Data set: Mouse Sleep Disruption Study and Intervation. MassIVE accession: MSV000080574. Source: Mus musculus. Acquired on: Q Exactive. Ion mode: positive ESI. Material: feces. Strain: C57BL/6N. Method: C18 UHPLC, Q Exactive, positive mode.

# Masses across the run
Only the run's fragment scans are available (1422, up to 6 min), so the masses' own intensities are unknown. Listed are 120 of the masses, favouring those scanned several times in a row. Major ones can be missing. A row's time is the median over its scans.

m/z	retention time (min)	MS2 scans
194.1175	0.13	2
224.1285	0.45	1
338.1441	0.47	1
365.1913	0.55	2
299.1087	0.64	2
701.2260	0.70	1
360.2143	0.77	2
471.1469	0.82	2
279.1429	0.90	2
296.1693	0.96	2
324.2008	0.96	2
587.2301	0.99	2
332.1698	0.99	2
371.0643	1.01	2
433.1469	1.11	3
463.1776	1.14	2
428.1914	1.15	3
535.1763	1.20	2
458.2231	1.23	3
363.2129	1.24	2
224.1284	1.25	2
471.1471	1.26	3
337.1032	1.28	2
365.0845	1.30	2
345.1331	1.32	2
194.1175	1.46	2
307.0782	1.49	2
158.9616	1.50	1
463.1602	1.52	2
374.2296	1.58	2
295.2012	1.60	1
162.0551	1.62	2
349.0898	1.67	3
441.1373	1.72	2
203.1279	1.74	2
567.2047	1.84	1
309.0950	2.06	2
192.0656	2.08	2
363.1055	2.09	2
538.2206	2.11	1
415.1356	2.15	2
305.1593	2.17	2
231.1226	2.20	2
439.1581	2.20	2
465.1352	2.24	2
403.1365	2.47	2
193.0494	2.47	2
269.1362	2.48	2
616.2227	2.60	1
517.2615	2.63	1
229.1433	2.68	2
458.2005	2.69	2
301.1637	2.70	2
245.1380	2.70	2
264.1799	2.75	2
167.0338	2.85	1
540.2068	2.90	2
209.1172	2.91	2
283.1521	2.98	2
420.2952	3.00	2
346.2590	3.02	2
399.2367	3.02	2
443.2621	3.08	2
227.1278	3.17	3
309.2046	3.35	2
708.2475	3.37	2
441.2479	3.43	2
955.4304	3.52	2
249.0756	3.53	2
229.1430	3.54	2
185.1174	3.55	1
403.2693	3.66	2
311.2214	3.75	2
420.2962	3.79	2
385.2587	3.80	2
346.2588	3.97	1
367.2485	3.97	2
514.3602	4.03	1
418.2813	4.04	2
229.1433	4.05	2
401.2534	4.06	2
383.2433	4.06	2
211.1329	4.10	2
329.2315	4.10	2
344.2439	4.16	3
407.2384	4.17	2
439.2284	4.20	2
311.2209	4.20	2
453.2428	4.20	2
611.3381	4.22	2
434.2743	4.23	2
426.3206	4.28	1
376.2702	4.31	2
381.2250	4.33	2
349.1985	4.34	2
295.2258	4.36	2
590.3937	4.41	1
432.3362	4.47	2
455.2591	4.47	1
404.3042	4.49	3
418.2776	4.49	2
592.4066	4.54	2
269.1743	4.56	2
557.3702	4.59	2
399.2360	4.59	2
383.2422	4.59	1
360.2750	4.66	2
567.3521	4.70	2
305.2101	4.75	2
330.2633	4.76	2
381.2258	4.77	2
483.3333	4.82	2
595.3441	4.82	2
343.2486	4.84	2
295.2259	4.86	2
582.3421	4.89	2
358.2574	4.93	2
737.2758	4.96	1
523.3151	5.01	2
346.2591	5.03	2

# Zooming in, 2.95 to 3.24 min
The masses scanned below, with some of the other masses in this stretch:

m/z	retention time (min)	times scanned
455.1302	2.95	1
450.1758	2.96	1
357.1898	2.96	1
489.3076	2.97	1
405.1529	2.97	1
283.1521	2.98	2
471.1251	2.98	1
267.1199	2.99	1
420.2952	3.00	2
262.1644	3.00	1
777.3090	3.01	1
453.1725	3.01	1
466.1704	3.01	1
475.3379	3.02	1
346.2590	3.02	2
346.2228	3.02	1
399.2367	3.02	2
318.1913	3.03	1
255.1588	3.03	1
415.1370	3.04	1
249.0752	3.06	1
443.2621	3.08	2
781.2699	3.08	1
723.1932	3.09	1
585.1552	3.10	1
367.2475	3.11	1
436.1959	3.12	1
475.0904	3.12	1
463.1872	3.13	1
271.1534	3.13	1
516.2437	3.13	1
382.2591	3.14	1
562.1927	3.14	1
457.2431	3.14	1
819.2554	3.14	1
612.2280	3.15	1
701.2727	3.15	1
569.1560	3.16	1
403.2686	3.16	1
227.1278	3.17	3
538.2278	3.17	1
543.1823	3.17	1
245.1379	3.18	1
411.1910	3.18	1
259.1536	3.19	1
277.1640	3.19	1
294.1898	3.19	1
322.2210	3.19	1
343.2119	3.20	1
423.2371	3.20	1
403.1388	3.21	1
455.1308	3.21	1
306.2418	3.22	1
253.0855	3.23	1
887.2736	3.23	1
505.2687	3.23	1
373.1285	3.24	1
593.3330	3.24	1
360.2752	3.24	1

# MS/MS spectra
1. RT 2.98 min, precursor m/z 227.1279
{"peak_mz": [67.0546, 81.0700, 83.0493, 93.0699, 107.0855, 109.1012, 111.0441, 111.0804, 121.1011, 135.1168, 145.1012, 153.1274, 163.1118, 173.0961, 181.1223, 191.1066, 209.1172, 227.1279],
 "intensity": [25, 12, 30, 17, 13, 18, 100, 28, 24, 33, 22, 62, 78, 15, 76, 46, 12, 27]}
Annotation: Composition C12H19O4+; not identified further. Possibly formed in the source. (p = 1.00).
Peaks:
- m/z 67.0546 C5H7+ (C7H12O4 lost)
- m/z 81.0700 C6H9+ (C6H10O4 lost)
- m/z 83.0493 C5H7O+ (C7H12O3 lost)
- m/z 93.0699 C7H9+ (C5H10O4 lost)
- m/z 107.0855 C8H11+ (C4H8O4 lost)
- m/z 109.1012 C8H13+ (C4H6O4 lost)
- m/z 111.0441 C6H7O2+ (C6H12O2 lost)
- m/z 111.0804 C7H11O+ (C5H8O3 lost)
- m/z 121.1011 C9H13+ (C3H6O4 lost)
- m/z 135.1168 C10H15+ (C2H4O4 lost)
- m/z 145.1012 C11H13+
- m/z 153.1274 C10H17O+ (C2H2O3 lost)
- m/z 163.1118 C11H15O+ (CH2O2 + H2O lost)
- m/z 173.0961 C12H13O+ (3 H2O lost)
- m/z 181.1223 C11H17O2+ (CH2O2 lost)
- m/z 191.1066 C12H15O2+ (2 H2O lost)
- m/z 209.1172 C12H17O3+ (H2O lost)
- m/z 227.1279 C12H19O4+ precursor

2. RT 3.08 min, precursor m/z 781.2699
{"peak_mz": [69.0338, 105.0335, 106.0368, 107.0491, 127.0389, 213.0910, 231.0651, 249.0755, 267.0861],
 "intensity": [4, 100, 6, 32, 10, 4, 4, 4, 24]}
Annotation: Composition C40H45O16+; not identified further. (p = 0.94).
Possible structures for C20H22O8 [2M+H]+ (probability):
- populin, O=C(OCC1OC(Oc2ccccc2CO)C(O)C(O)C1O)c1ccccc1: 17%
- not listed: 83%
Peaks:
- m/z 69.0338 C4H5O+
- m/z 105.0335 C7H5O+
- m/z 107.0491 C7H7O+
- m/z 127.0389 C6H7O3+
- m/z 249.0755 C13H13O5+
- m/z 267.0861 C13H15O6+

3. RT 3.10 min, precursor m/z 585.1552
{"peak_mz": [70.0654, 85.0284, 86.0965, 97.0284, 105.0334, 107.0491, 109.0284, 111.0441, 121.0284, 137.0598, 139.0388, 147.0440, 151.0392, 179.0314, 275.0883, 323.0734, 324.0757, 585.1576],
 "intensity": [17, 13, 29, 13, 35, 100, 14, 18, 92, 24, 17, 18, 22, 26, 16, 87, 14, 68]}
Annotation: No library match. No confident formula. Fragments with one fitting formula: 86.0965 C5H12N+, 85.0284 C4H5O2+, 70.0654 C4H8N+. Often a marker: 70.0654 (proline immonium); isomers are possible.

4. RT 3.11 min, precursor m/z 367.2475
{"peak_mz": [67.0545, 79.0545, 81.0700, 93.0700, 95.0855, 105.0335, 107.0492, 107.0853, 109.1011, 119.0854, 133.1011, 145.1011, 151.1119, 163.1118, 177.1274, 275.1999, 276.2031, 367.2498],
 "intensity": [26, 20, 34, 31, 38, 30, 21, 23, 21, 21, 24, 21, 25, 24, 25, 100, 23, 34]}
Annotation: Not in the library, but it fragments like MG 18:3 offset by +13.9793 = +O -H2. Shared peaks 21, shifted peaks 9. So [M+H]+ of C21H34O5. The scaffold is a hypothesis.
Peaks:
- m/z 67.0545 C5H7+
- m/z 79.0545 C6H7+
- m/z 81.0700 C6H9+
- m/z 93.0700 C7H9+
- m/z 95.0855 C7H11+
- m/z 105.0335 C7H5O+
- m/z 107.0492 C7H7O+
- m/z 107.0853 C8H11+
- m/z 109.1011 C8H13+
- m/z 119.0854 C9H11+
- m/z 133.1011 C10H13+
- m/z 145.1011 C11H13+
- m/z 151.1119 C10H15O+
- m/z 163.1118 C11H15O+
- m/z 177.1274 C12H17O+ (C9H18O4 lost)
- m/z 275.1999 C18H27O2+ (C3H8O3 lost)
- m/z 367.2498 C21H35O5+ precursor

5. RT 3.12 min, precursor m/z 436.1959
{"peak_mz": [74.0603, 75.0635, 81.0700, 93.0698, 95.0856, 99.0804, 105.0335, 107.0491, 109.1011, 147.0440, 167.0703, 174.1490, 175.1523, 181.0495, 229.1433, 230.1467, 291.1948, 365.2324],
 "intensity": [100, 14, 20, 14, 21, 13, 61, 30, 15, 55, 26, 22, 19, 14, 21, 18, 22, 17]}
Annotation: Best ion formula, uncertain: C22H30NO8+. (p = 0.86).
Peaks:
- m/z 81.0700 C6H9+
- m/z 93.0698 C7H9+
- m/z 95.0856 C7H11+
- m/z 99.0804 C6H11O+
- m/z 105.0335 C7H5O+
- m/z 107.0491 C7H7O+
- m/z 109.1011 C8H13+
- m/z 147.0440 C9H7O2+
- m/z 167.0703 C9H11O3+
- m/z 174.1490 C9H20NO2+
- m/z 181.0495 C9H9O4+
- m/z 229.1433 C12H21O4+
- m/z 291.1948 C18H27O3+ (C4H3NO5 lost)

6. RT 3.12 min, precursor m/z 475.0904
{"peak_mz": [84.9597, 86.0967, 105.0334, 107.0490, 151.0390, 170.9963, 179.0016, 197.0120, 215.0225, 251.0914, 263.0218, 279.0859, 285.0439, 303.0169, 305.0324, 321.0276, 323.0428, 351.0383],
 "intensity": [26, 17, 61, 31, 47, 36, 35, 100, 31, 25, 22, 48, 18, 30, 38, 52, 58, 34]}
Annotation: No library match. No confident formula. Fragments with one fitting formula: 86.0967 C5H12N+. Often a marker: 86.0967 (leucine or isoleucine immonium); isomers are possible.

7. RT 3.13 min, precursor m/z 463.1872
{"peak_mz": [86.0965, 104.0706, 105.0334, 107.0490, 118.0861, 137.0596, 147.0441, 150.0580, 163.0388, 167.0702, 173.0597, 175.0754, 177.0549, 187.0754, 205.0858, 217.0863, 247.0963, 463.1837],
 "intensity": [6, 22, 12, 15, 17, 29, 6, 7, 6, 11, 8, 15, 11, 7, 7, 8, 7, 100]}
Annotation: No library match. No confident formula. Fragments with one fitting formula: 118.0861 C5H12NO2+, 104.0706 C4H10NO2+, 86.0965 C5H12N+. Often a marker: 86.0965 (leucine or isoleucine immonium); isomers are possible.

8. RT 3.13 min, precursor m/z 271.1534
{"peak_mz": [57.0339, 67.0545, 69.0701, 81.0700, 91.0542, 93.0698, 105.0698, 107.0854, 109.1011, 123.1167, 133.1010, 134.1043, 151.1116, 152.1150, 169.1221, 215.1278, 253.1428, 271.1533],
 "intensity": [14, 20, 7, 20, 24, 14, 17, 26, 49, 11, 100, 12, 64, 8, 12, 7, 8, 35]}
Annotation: Composition C14H23O5+; not identified further. (p = 0.99).
Peaks:
- m/z 57.0339 C3H5O+
- m/z 67.0545 C5H7+
- m/z 69.0701 C5H9+
- m/z 81.0700 C6H9+ (C8H14O5 lost)
- m/z 91.0542 C7H7+ (C7H16O5 lost)
- m/z 93.0698 C7H9+ (C7H14O5 lost)
- m/z 105.0698 C8H9+ (C6H14O5 lost)
- m/z 107.0854 C8H11+ (C6H12O5 lost)
- m/z 109.1011 C8H13+ (C6H10O5 lost)
- m/z 123.1167 C9H15+ (C5H8O5 lost)
- m/z 133.1010 C10H13+ (C4H10O5 lost)
- m/z 151.1116 C10H15O+ (C4H8O4 lost)
- m/z 169.1221 C10H17O2+ (C4H6O3 lost)
- m/z 215.1278 C11H19O4+ (C3H4O lost)
- m/z 253.1428 C14H21O4+ (H2O lost)
- m/z 271.1533 C14H23O5+ precursor

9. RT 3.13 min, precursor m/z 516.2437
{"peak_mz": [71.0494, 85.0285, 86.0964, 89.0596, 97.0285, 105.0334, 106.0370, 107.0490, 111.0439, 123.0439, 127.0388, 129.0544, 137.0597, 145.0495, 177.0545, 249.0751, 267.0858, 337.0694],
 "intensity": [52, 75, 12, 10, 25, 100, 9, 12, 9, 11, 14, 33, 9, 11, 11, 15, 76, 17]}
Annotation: Likely formula C24H34O11 ([M+NH4]+, ion C24H38NO11+). (p = 0.94).
Peaks:
- m/z 71.0494 C4H7O+
- m/z 85.0285 C4H5O2+
- m/z 89.0596 C4H9O2+
- m/z 97.0285 C5H5O2+
- m/z 105.0334 C7H5O+
- m/z 107.0490 C7H7O+
- m/z 111.0439 C6H7O2+
- m/z 123.0439 C7H7O2+
- m/z 127.0388 C6H7O3+
- m/z 129.0544 C6H9O3+
- m/z 137.0597 C8H9O2+
- m/z 145.0495 C6H9O4+
- m/z 177.0545 C10H9O3+
- m/z 249.0751 C13H13O5+
- m/z 267.0858 C13H15O6+

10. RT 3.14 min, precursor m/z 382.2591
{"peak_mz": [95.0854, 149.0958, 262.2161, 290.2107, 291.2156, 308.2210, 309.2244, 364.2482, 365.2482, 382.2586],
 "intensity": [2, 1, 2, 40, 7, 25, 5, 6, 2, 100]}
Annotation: Likely formula C21H35NO5 ([M+H]+, ion C21H36NO5+). (p = 0.85).
Peaks:
- m/z 95.0854 C7H11+
- m/z 262.2161 C17H28NO+ (C4H8O4 lost)
- m/z 290.2107 C18H28NO2+ (C3H8O3 lost)
- m/z 308.2210 C18H30NO3+ (C3H6O2 lost)
- m/z 364.2482 C21H34NO4+ (H2O lost)
- m/z 382.2586 C21H36NO5+ precursor

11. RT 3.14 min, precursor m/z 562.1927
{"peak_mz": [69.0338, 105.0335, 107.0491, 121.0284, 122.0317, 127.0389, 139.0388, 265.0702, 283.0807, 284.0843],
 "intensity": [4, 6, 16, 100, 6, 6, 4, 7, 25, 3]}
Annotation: Likely formula C27H28O12 ([M+NH4]+, ion C27H32NO12+). (p = 0.93).
Peaks:
- m/z 105.0335 C7H5O+
- m/z 107.0491 C7H7O+
- m/z 121.0284 C7H5O2+
- m/z 127.0389 C6H7O3+
- m/z 265.0702 C13H13O6+
- m/z 283.0807 C13H15O7+

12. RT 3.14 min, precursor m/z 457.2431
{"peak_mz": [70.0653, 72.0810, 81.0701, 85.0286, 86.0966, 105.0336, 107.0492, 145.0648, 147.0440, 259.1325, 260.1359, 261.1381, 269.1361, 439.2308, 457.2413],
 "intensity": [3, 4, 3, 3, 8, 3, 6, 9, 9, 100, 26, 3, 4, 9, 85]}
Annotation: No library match. Tentative formulas, best first: C24H33N4O5+ 0.32. Fragments with one fitting formula: 86.0966 C5H12N+.

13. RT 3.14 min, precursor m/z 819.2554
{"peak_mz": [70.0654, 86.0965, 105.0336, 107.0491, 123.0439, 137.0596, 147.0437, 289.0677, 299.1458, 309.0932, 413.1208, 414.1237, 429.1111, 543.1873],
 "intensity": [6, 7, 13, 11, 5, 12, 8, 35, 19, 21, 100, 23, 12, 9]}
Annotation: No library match. No confident formula. Fragments with one fitting formula: 86.0965 C5H12N+, 70.0654 C4H8N+.

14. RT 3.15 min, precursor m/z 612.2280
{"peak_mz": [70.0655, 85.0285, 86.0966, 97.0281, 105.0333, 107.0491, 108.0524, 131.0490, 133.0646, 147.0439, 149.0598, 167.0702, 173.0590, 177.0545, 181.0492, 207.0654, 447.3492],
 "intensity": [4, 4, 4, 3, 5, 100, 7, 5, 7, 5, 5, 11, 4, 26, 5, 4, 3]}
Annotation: Likely formula C28H34O14 ([M+NH4]+, ion C28H38NO14+). (p = 0.83).
Peaks:
- m/z 85.0285 C4H5O2+
- m/z 105.0333 C7H5O+
- m/z 107.0491 C7H7O+
- m/z 131.0490 C9H7O+
- m/z 133.0646 C9H9O+
- m/z 147.0439 C9H7O2+
- m/z 149.0598 C9H9O2+
- m/z 167.0702 C9H11O3+
- m/z 173.0590 C11H9O2+
- m/z 177.0545 C10H9O3+
- m/z 181.0492 C9H9O4+

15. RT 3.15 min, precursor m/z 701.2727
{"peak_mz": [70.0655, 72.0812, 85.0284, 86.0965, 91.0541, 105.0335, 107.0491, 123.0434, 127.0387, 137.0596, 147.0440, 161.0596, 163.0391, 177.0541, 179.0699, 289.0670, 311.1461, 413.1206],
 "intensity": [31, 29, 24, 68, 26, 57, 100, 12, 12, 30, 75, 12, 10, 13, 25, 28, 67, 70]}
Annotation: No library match. No confident formula. Fragments with one fitting formula: 91.0541 C7H7+, 86.0965 C5H12N+, 85.0284 C4H5O2+, 72.0812 C4H10N+, 70.0655 C4H8N+. Often a marker: 91.0541 (benzyl or tropylium), 86.0965 (leucine or isoleucine immonium), 70.0655 (proline immonium); isomers are possible.

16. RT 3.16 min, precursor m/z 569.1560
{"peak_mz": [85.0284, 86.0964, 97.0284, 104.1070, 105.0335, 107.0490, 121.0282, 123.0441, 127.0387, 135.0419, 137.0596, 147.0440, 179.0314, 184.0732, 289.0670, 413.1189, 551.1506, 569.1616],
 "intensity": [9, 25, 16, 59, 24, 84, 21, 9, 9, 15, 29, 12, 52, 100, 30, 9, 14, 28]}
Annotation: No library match. No confident formula. Fragments with one fitting formula: 104.1070 C5H14NO+, 86.0964 C5H12N+, 85.0284 C4H5O2+. Often a marker: 104.1070 (choline); isomers are possible.

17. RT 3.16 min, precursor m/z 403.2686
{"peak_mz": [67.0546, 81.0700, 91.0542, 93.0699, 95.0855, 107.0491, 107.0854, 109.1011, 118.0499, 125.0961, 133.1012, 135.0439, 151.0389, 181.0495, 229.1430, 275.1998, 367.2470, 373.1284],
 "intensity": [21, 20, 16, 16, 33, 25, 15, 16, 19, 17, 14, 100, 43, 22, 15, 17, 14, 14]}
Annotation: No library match. No confident formula. Precursor loses 2 H2O to 367.2470. Fragments with one fitting formula: 133.1012 C10H13+, 118.0499 C4H8NO3+, 109.1011 C8H13+, 107.0854 C8H11+, 95.0855 C7H11+, 93.0699 C7H9+, 91.0542 C7H7+, 81.0700 C6H9+, 67.0546 C5H7+. Often a marker: 91.0542 (benzyl or tropylium); isomers are possible.

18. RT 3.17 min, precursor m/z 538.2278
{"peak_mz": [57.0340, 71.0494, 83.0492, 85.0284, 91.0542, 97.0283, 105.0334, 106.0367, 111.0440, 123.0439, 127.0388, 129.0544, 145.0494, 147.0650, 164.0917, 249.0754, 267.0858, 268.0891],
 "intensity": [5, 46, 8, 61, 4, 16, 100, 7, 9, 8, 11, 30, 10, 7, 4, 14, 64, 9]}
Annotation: Likely formula C26H32O11 ([M+NH4]+, ion C26H36NO11+). (p = 1.00).
Peaks:
- m/z 57.0340 C3H5O+
- m/z 71.0494 C4H7O+
- m/z 83.0492 C5H7O+
- m/z 85.0284 C4H5O2+
- m/z 91.0542 C7H7+
- m/z 97.0283 C5H5O2+
- m/z 105.0334 C7H5O+
- m/z 111.0440 C6H7O2+
- m/z 123.0439 C7H7O2+
- m/z 127.0388 C6H7O3+
- m/z 129.0544 C6H9O3+
- m/z 145.0494 C6H9O4+
- m/z 147.0650 C6H11O4+
- m/z 164.0917 C6H14NO4+
- m/z 249.0754 C13H13O5+
- m/z 267.0858 C13H15O6+

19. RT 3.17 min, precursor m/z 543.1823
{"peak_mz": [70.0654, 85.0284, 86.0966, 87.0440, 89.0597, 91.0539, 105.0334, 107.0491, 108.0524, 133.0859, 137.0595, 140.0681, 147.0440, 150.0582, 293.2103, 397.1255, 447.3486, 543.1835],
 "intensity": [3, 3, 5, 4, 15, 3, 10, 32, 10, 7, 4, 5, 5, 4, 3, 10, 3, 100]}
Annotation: Elutes with scan 9, and together they fit one molecule, C24H34O11, as [M+NH4]+ there and [M+2Na-H]+ here. Going by this scan only: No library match. No confident formula. Precursor loses C6H10O4 to 397.1255. Fragments with one fitting formula: 91.0539 C7H7+, 89.0597 C4H9O2+, 87.0440 C4H7O2+, 86.0966 C5H12N+, 85.0284 C4H5O2+, 70.0654 C4H8N+. Often a marker: 89.0597 (polyethylene glycol unit), 86.0966 (leucine or isoleucine immonium); isomers are possible.

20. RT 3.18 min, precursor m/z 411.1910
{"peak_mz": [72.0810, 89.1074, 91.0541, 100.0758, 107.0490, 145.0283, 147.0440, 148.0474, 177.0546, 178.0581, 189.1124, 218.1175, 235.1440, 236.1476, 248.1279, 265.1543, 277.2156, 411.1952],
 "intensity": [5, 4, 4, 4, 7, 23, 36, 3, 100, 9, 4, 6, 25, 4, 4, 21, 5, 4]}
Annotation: [M+H]+ of C23H26N2O5, probably COc1cc(C=CC(=O)NCCCCNC(=O)C=Cc2ccc(O)cc2)ccc1O. (p = 0.71).
Possible structures for C23H26N2O5 [M+H]+ (probability):
- COc1cc(C=CC(=O)NCCCCNC(=O)C=Cc2ccc(O)cc2)ccc1O: 71%
- Coumaroyl feruloylputrescine, COc1cc(C=CC(=O)N(CCCCN)C(=O)C=Cc2ccc(O)cc2)ccc1O: 4%
- not listed: 25%
Peaks:
- m/z 72.0810 C4H10N+
- m/z 107.0490 C7H7O+
- m/z 145.0283 C9H5O2+
- m/z 147.0440 C9H7O2+ coumaroyl acylium
- m/z 177.0546 C10H9O3+ feruloyl acylium
- m/z 189.1124 C9H17O4+
- m/z 218.1175 C13H16NO2+ (*CCCCNC(=O)C=Cc1ccc(O)cc1)
- m/z 235.1440 C13H19N2O2+ (*NCCCCNC(=O)C=Cc1ccc(O)cc1)
- m/z 265.1543 C14H21N2O3+ (C9H6O2 lost)
- m/z 411.1952 C23H27N2O5+ precursor

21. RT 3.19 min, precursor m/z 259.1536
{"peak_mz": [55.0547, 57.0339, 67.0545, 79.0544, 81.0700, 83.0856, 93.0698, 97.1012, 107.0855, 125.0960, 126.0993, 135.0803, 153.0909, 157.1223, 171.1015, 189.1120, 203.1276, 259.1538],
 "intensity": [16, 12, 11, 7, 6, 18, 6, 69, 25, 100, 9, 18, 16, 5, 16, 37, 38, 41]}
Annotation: Composition C13H23O5+; not identified further. Possibly formed in the source. (p = 1.00).
Peaks:
- m/z 55.0547 C4H7+
- m/z 57.0339 C3H5O+
- m/z 67.0545 C5H7+ (C8H16O5 lost)
- m/z 79.0544 C6H7+ (C7H16O5 lost)
- m/z 81.0700 C6H9+ (C7H14O5 lost)
- m/z 83.0856 C6H11+ (C7H12O5 lost)
- m/z 93.0698 C7H9+ (C6H14O5 lost)
- m/z 97.1012 C7H13+ (C6H10O5 lost)
- m/z 107.0855 C8H11+ (C5H12O5 lost)
- m/z 125.0960 C8H13O+ (C5H10O4 lost)
- m/z 135.0803 C9H11O+
- m/z 153.0909 C9H13O2+ (C4H10O3 lost)
- m/z 157.1223 C9H17O2+ (C4H6O3 lost)
- m/z 171.1015 C9H15O3+ (C4H8O2 lost)
- m/z 189.1120 C9H17O4+ (C4H6O lost)
- m/z 203.1276 C10H19O4+ (C3H4O lost)
- m/z 259.1538 C13H23O5+ precursor

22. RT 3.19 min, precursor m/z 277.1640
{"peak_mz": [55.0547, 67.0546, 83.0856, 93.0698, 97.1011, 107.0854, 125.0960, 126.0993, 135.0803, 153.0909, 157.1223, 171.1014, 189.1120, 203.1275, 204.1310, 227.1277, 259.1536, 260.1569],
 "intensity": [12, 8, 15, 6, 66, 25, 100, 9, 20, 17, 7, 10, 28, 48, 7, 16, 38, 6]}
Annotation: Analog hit: Azelaic acid | O=C(O)CCCCCCCC(=O)O | [M+H]+ | delta +88.0524 | +C4H8O2. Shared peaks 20, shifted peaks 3. Formula C13H24O6, [M+H]+. Treat the relationship as a lead only.
Peaks:
- m/z 55.0547 C4H7+
- m/z 67.0546 C5H7+
- m/z 83.0856 C6H11+ (C7H14O6 lost)
- m/z 93.0698 C7H9+
- m/z 97.1011 C7H13+ (C6H12O6 lost)
- m/z 107.0854 C8H11+
- m/z 125.0960 C8H13O+ (C5H12O5 lost)
- m/z 135.0803 C9H11O+
- m/z 157.1223 C9H17O2+ (C4H8O4 lost)
- m/z 171.1014 C9H15O3+ (C4H10O3 lost)
- m/z 189.1120 C9H17O4+ (C4H8O2 lost)
- m/z 259.1536 C13H23O5+ (H2O lost)

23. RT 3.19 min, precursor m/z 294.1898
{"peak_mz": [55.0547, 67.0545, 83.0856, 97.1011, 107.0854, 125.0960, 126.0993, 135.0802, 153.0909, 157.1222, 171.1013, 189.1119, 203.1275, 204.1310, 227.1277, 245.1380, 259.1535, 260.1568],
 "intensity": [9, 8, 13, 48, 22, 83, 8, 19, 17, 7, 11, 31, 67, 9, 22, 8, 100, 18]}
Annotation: Comes out with scan 22, and the two masses fit one molecule, C13H24O6, as [M+H]+ there and [M+NH4]+ here. So this ion is probably C13H28NO6+.
Possible structures for C13H24O6 [M+NH4]+ (probability):
- 9-O-(2,3-dihydroxypropyl) 1-O-methyl nonanedioate, COC(=O)CCCCCCCC(=O)OCC(O)CO (in silico): 9%
- COC(=O)CCCCCCCC(=O)OC(CO)CO (in silico): 3%
- not listed: 88%
Peaks:
- m/z 55.0547 C4H7+
- m/z 67.0545 C5H7+
- m/z 83.0856 C6H11+
- m/z 97.1011 C7H13+ (C6H15NO6 lost)
- m/z 107.0854 C8H11+
- m/z 125.0960 C8H13O+
- m/z 135.0802 C9H11O+
- m/z 153.0909 C9H13O2+
- m/z 157.1222 C9H17O2+ (C4H11NO4 lost)
- m/z 189.1119 C9H17O4+ (C4H11NO2 lost)
- m/z 203.1275 C10H19O4+ (C3H9NO2 lost)
- m/z 227.1277 C12H19O4+
- m/z 245.1380 C12H21O5+
- m/z 259.1535 C13H23O5+ (H2O + NH3 lost)

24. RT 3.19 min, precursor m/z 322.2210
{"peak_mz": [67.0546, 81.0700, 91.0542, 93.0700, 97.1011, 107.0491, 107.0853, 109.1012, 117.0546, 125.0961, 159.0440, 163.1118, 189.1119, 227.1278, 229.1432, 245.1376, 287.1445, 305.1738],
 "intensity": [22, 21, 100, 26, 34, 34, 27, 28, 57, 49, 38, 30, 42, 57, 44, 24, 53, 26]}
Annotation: Likely formula C15H28O6 ([M+NH4]+, ion C15H32NO6+). (p = 0.77).
Peaks:
- m/z 67.0546 C5H7+
- m/z 81.0700 C6H9+
- m/z 91.0542 C7H7+
- m/z 93.0700 C7H9+
- m/z 97.1011 C7H13+
- m/z 107.0491 C7H7O+
- m/z 107.0853 C8H11+
- m/z 109.1012 C8H13+
- m/z 117.0546 C5H9O3+
- m/z 125.0961 C8H13O+
- m/z 163.1118 C11H15O+
- m/z 189.1119 C9H17O4+ (C6H15NO2 lost)
- m/z 227.1278 C12H19O4+
- m/z 229.1432 C12H21O4+
- m/z 245.1376 C12H21O5+

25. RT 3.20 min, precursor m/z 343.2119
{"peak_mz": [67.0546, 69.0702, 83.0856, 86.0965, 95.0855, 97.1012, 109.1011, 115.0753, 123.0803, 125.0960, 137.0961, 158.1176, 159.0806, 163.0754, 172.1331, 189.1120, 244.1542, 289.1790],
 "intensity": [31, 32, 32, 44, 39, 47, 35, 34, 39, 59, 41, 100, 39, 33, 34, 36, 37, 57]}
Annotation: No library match. Tentative formulas, best first: C19H27N4O2+ 0.08. Precursor loses 3 H2O to 289.1790. Fragments with one fitting formula: 109.1011 C8H13+, 97.1012 C7H13+, 95.0855 C7H11+, 86.0965 C5H12N+, 83.0856 C6H11+, 69.0702 C5H9+, 67.0546 C5H7+. Often a marker: 86.0965 (leucine or isoleucine immonium); isomers are possible.

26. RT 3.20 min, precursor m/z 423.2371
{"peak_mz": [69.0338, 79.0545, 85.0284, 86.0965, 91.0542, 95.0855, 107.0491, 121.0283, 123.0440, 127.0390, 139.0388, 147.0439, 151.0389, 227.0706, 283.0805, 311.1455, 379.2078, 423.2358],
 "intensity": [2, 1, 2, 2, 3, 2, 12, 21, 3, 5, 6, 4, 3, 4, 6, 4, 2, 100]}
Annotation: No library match. Tentative formulas, best first: C23H35O7+ 0.54. The first would be C23H34O7 as [M+H]+. Under C23H35O7+: fragment formulas: 283.0805 C13H15O7+, 227.0706 C14H11O3+, 151.0389 C8H7O3+, 147.0439 C9H7O2+, 139.0388 C7H7O3+, 127.0390 C6H7O3+, 123.0440 C7H7O2+, 121.0283 C7H5O2+, 107.0491 C7H7O+, 95.0855 C7H11+, 91.0542 C7H7+, 85.0284 C4H5O2+, 79.0545 C6H7+, 69.0338 C4H5O+.

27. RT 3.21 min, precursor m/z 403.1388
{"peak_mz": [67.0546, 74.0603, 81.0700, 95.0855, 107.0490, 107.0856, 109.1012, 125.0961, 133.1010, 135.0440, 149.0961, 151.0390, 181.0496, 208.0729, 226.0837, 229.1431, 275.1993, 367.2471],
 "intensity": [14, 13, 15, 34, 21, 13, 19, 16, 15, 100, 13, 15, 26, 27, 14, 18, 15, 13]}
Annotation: Best ion formula, uncertain: C21H23O8+. (p = 0.59).
Peaks:
- m/z 67.0546 C5H7+
- m/z 81.0700 C6H9+
- m/z 95.0855 C7H11+
- m/z 107.0490 C7H7O+
- m/z 107.0856 C8H11+
- m/z 109.1012 C8H13+
- m/z 125.0961 C8H13O+
- m/z 133.1010 C10H13+
- m/z 135.0440 C8H7O2+
- m/z 149.0961 C10H13O+
- m/z 151.0390 C8H7O3+
- m/z 181.0496 C9H9O4+
- m/z 208.0729 C11H12O4+•
- m/z 226.0837 C11H14O5+•

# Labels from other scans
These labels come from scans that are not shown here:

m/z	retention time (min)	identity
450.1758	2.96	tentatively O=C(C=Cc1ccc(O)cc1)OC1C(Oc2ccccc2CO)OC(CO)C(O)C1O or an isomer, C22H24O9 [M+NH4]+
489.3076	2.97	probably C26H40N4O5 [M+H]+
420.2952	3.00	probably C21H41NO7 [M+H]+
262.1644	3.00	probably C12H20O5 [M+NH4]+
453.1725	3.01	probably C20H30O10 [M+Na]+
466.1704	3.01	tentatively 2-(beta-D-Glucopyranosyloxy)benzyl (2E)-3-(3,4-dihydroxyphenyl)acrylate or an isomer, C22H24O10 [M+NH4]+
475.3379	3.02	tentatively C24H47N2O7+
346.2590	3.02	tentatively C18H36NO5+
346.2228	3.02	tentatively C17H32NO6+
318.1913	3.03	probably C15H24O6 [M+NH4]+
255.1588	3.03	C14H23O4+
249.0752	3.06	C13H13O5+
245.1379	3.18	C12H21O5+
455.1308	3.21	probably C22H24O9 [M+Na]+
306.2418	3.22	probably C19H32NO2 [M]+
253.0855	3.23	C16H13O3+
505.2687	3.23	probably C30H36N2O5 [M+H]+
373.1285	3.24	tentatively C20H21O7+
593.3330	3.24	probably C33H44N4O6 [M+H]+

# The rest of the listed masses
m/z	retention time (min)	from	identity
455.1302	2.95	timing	probably [M+Na]+ of the molecule that gives 450.1758 (C22H24O9)
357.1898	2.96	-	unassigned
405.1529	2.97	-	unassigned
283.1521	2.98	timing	probably [M+H-H2O]+ of the molecule that gives 318.1913 (C15H24O6)
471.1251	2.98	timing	probably [M+Na]+ of the molecule that gives 466.1704 (C22H24O10)
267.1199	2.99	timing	probably [M+Na]+ of the molecule that gives 262.1644 (C12H20O5)
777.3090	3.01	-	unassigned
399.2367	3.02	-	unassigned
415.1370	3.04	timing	probably [M+H-H2O]+ of the molecule that gives 450.1758 (C22H24O9)
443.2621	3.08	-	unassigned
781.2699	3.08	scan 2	C40H45O16+
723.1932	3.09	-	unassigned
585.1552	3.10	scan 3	unassigned
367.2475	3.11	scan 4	probably C21H34O5 [M+H]+
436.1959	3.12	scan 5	tentatively C22H30NO8+
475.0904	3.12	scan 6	unassigned
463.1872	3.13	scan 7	unassigned
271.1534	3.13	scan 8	C14H23O5+
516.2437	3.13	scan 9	probably C24H34O11 [M+NH4]+
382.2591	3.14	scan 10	probably C21H35NO5 [M+H]+
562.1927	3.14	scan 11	probably C27H28O12 [M+NH4]+
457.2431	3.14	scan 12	unassigned
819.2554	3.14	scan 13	unassigned
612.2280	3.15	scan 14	probably C28H34O14 [M+NH4]+
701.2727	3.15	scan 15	unassigned
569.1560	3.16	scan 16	unassigned
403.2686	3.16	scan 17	unassigned
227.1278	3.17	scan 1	C12H19O4+
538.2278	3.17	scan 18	probably C26H32O11 [M+NH4]+
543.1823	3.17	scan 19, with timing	probably [M+2Na-H]+ of the molecule that gives 516.2437 (C24H34O11)
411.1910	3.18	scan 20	likely COc1cc(C=CC(=O)NCCCCNC(=O)C=Cc2ccc(O)cc2)ccc1O, C23H26N2O5 [M+H]+
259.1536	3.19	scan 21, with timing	probably [M+H-H2O]+ of the molecule that gives 277.1640 (C13H24O6)
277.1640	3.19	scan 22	probably C13H24O6 [M+H]+
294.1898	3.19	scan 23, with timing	probably [M+NH4]+ of the molecule that gives 277.1640 (C13H24O6)
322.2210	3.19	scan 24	probably C15H28O6 [M+NH4]+
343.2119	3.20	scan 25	unassigned
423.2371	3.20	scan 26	unassigned
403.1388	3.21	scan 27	tentatively C21H23O8+
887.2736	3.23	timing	probably [2M+Na]+ of the molecule that gives 455.1308 (C22H24O9)
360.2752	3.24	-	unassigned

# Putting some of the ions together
- At 2.96 min, 3 masses probably come from one molecule, tentatively O=C(C=Cc1ccc(O)cc1)OC1C(Oc2ccccc2CO)OC(CO)C(O)C1O or an isomer (C22H24O9): 450.1758 [M+NH4]+, 455.1302 [M+Na]+ and 415.1370 [M+H-H2O]+.
- At 3.00 min, 2 masses probably come from one molecule, C12H20O5: 262.1644 [M+NH4]+ and 267.1199 [M+Na]+.
- At 3.01 min, 2 masses probably come from one molecule, tentatively 2-(beta-D-Glucopyranosyloxy)benzyl (2E)-3-(3,4-dihydroxyphenyl)acrylate or an isomer (C22H24O10): 466.1704 [M+NH4]+ and 471.1251 [M+Na]+.
- At 3.03 min, 2 masses probably come from one molecule, C15H24O6: 318.1913 [M+NH4]+ and 283.1521 [M+H-H2O]+.
- At 3.13 min, 2 masses probably come from one molecule, C24H34O11: 516.2437 [M+NH4]+ and 543.1823 [M+2Na-H]+.
- At 3.19 min, 3 masses probably come from one molecule, C13H24O6: 277.1640 [M+H]+, 294.1898 [M+NH4]+ and 259.1536 [M+H-H2O]+.
- At 3.21 min, 2 masses probably come from one molecule, C22H24O9: 455.1308 [M+Na]+ and 887.2736 [2M+Na]+.